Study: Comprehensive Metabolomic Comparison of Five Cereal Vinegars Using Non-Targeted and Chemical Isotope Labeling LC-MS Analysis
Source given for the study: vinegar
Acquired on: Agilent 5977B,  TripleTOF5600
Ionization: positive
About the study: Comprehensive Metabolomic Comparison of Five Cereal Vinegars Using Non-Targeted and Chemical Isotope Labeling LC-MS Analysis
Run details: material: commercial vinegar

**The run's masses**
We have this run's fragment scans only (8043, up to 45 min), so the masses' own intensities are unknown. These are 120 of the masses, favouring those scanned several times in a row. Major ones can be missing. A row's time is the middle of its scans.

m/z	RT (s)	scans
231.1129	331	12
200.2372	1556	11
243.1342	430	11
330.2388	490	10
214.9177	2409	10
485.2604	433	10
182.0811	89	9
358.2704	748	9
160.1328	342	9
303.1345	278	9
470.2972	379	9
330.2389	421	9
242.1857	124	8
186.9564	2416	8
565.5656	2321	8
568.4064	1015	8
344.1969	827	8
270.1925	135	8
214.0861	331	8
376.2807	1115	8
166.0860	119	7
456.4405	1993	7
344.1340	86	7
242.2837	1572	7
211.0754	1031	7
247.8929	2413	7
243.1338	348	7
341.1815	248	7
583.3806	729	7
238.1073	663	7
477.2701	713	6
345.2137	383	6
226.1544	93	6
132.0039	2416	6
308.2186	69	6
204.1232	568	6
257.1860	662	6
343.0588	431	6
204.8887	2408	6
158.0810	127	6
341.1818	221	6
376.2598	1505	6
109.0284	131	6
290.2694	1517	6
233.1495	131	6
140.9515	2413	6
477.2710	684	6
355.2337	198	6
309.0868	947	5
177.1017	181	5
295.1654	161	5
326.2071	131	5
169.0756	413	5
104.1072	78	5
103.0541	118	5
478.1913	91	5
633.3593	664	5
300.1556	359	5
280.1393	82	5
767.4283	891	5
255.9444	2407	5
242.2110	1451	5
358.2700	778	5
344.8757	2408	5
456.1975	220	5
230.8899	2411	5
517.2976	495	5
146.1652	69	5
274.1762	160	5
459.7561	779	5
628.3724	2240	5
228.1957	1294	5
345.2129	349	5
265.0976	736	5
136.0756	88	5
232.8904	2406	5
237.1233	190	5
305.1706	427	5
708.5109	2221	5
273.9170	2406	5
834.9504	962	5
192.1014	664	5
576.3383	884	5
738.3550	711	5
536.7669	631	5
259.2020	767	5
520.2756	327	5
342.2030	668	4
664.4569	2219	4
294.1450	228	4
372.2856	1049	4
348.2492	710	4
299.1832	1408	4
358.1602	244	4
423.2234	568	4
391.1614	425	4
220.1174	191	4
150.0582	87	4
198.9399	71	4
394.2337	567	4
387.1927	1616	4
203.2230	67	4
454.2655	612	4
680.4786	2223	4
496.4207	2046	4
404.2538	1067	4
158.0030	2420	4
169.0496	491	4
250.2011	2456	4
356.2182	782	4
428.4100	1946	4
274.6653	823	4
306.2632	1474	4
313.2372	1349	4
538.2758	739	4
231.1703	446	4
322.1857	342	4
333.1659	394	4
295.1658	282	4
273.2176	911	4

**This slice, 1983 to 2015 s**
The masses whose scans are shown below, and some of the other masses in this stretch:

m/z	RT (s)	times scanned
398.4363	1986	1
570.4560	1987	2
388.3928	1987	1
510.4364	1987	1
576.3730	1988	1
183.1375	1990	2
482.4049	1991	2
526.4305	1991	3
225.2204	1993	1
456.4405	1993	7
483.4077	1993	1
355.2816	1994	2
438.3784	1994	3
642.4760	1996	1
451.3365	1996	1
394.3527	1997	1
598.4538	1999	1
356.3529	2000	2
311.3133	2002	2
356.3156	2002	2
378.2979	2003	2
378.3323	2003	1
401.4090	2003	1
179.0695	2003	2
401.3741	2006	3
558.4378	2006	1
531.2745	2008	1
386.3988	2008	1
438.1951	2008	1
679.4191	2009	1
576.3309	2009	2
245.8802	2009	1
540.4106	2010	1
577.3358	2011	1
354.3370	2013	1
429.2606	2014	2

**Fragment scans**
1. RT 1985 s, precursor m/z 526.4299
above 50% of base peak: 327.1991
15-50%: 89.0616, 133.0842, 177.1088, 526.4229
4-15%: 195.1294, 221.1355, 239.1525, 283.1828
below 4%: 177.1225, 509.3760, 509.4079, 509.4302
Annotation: Ion formula C27H60NO8+; adduct and structure open. A better scan would help confirm this.

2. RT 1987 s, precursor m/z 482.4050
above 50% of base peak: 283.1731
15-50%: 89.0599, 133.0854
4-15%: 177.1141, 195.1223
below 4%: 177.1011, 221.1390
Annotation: Ion formula C25H56NO7+; adduct and structure open. A better scan would help confirm this.

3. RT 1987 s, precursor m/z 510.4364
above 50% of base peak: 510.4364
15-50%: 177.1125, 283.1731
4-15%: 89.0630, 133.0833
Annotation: Tentative composition C27H60NO7+.

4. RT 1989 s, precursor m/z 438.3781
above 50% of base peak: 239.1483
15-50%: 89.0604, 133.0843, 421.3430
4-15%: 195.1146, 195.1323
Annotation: C23H52NO6+; most likely C23H48O6 as [M+NH4]+. No structure assigned. Estimated probability 0.90.
Possible structures for C23H48O6 [M+NH4]+ (probability):
20% 2-[2-[2-[2-(2-tridecoxyethoxy)ethoxy]ethoxy]ethoxy]ethanol, CCCCCCCCCCCCCOCCOCCOCCOCCOCCO
8% CCCCCCCCCCCC(C)OCCOCCOCCOCCOCCO (in silico)
3% CC(C)CC(C)CCCC(C)CCOCCOCCOCCOCCOCCO
69% other
Peak assignments:
239.1483 C10H23O6+

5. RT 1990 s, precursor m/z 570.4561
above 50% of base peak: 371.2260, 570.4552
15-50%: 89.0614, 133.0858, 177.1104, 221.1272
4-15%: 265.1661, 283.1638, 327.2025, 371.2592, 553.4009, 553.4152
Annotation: Tentative composition C29H64NO9+. This spectrum alone may not be enough to confirm it.

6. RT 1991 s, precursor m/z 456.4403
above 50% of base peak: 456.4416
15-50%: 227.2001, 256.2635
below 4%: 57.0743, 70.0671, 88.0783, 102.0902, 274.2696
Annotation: Tentative composition C28H58NO3+. Estimated probability 0.83.
Peak assignments:
456.4416 precursor
256.2635 C16H34NO+
227.2001 C14H27O2+

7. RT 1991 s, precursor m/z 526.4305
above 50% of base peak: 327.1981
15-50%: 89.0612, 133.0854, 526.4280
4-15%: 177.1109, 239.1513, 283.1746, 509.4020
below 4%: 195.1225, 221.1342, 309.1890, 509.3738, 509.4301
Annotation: Ion formula C27H60NO8+; adduct and structure open. A better scan would help confirm this. Much of the strong signal is not assigned to this ion.

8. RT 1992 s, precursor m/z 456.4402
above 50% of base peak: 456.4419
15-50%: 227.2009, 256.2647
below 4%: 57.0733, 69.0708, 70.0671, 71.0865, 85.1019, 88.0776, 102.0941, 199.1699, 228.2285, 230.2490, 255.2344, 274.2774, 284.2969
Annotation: Tentative composition C28H58NO3+. Estimated probability 0.83.
Peak assignments:
456.4419 precursor
256.2647 C16H34NO+
227.2009 C14H27O2+

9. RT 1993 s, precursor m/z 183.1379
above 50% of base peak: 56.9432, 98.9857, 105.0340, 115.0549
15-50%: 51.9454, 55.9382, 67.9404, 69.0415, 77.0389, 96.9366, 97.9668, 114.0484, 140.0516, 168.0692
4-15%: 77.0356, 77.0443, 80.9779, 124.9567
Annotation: No confident formula. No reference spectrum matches.

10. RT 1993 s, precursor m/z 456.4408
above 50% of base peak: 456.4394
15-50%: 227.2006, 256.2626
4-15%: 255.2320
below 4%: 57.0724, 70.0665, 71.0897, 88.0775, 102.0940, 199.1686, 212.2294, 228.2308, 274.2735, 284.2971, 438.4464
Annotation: Tentative composition C28H58NO3+. Estimated probability 0.83.
Peak assignments:
456.4394 precursor
274.2735 C16H36NO2+
256.2626 C16H34NO+
255.2320 C16H31O2+
227.2006 C14H27O2+
199.1686 C12H23O2+

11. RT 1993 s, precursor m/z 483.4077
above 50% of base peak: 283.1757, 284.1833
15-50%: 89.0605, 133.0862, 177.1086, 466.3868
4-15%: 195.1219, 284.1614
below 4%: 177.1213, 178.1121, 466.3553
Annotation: Tentative composition C25H56NO7+. What was isolated is the M+1 isotope of that ion. Estimated probability 0.60.

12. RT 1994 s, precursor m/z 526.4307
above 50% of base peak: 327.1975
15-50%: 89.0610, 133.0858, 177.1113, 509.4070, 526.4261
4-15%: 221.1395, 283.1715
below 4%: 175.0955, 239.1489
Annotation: Ion formula C27H60NO8+; adduct and structure open. A better scan would help confirm this.

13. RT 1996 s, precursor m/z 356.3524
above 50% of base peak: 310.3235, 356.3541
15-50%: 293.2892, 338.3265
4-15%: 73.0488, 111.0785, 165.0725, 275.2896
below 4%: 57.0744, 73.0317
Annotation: Tentative composition C22H46NO2+.

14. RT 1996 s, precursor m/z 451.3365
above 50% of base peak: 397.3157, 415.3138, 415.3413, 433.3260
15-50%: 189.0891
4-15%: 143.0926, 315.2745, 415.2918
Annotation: Mass differences fit H2O to 433.3260. Small ions: 143.0926 C5H11N4O+. No confident formula. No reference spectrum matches.

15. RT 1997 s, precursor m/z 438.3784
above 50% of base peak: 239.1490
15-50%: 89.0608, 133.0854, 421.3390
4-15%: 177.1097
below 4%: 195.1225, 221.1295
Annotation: C23H52NO6+; most likely C23H48O6 as [M+NH4]+. No structure assigned. Estimated probability 0.87.
Possible structures for C23H48O6 [M+NH4]+ (probability):
20% 2-[2-[2-[2-(2-tridecoxyethoxy)ethoxy]ethoxy]ethoxy]ethanol, CCCCCCCCCCCCCOCCOCCOCCOCCOCCO
11% CCCCCCCCCCCC(C)OCCOCCOCCOCCOCCO (in silico)
69% other
Peak assignments:
239.1490 C10H23O6+

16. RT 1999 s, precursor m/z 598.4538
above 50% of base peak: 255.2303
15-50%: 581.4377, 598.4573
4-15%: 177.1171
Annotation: Ion formula C30H64NO10+; adduct and structure open. A better scan would help confirm this.

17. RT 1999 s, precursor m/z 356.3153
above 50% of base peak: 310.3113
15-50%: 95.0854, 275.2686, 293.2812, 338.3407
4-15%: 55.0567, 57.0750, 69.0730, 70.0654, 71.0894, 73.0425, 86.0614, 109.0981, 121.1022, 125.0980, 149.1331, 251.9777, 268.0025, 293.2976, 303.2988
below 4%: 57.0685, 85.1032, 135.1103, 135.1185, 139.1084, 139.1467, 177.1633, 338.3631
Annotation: C21H42NO3+; most likely C21H41NO3 as [M+H]+. No structure assigned. Estimated probability 0.92.
Peak assignments:
310.3113 C20H40NO+ (loss of CH2O2)
149.1331 C11H17+
121.1022 C9H13+
95.0854 C7H11+
70.0654 C4H8N+

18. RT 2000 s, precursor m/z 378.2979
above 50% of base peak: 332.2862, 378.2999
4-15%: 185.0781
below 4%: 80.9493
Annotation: Elutes with scan 17, and the two masses fit one molecule, C21H41NO3, as [M+H]+ there and [M+Na]+ here. That would make the ion C21H41NNaO3+.

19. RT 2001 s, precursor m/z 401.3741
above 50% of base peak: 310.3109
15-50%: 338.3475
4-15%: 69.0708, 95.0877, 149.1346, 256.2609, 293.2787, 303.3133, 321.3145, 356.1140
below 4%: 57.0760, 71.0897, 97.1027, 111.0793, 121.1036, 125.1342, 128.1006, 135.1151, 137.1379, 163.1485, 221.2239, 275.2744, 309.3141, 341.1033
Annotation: Tentative composition C23H49N2O3+. A better scan would help confirm this. Estimated probability 0.77.
Peak assignments:
321.3145 C22H41O+
310.3109 C20H40NO+ (loss of C3H9NO2)
69.0708 C5H9+

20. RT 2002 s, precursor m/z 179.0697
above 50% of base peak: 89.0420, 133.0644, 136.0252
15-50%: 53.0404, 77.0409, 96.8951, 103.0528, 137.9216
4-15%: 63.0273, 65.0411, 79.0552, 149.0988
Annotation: C10H11O3+; most likely C10H10O3 as [M+H]+. No structure assigned. Much of the strong signal is not assigned to this ion.

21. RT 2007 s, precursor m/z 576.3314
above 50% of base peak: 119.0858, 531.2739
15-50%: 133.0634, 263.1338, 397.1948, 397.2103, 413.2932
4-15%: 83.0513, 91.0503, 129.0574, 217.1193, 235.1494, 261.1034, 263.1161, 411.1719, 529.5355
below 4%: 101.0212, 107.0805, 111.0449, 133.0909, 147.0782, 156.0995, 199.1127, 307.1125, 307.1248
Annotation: Mass differences fit C2H7N to 531.2739. Small ions: 119.0858 C9H11+. No confident formula. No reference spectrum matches.

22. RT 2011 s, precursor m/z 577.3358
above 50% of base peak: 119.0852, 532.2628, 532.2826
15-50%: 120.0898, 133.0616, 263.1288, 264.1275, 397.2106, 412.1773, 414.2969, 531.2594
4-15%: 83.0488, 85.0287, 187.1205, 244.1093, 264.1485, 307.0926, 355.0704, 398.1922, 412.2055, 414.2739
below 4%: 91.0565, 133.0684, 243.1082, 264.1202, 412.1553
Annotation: Small ions: 119.0852 C9H11+, 85.0287 C4H5O2+. No confident formula. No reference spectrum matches.

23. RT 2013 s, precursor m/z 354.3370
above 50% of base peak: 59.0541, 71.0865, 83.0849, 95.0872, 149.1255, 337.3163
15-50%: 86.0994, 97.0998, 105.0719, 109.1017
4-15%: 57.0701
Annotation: Tentative composition C22H44NO2+.

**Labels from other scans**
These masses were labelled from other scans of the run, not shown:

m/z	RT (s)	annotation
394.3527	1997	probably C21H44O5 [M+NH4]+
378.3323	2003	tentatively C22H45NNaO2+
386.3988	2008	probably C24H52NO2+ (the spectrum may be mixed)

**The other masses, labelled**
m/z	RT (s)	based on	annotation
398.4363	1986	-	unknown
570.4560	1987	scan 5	tentatively C29H64NO9+
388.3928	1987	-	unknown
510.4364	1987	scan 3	tentatively C27H60NO7+
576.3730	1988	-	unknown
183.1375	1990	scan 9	unknown
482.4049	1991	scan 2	probably C25H56NO7+
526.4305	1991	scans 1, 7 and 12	probably C27H60NO8+
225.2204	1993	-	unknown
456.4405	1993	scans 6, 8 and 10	tentatively C28H58NO3+
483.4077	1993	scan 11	perhaps an isotope peak of C25H56NO7+
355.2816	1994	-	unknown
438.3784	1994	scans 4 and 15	probably C23H48O6 [M+NH4]+
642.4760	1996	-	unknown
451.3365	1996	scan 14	unknown
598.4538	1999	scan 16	probably C30H64NO10+
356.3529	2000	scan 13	tentatively C22H46NO2+
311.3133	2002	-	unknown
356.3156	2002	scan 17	probably C21H41NO3 [M+H]+
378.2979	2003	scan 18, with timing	probably [M+Na]+ of the molecule that gives 356.3156 (C21H41NO3)
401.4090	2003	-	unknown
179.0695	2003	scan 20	probably C10H10O3 [M+H]+ (the spectrum may be mixed)
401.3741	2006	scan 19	tentatively C23H49N2O3+
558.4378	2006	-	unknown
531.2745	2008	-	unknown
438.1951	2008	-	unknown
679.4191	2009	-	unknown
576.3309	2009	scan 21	unknown
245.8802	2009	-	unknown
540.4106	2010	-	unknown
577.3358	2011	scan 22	unknown
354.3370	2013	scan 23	tentatively C22H44NO2+
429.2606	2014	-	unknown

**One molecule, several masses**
- At 2002 s, 2 masses probably come from one molecule, C21H41NO3: 356.3156 [M+H]+ and 378.2979 [M+Na]+.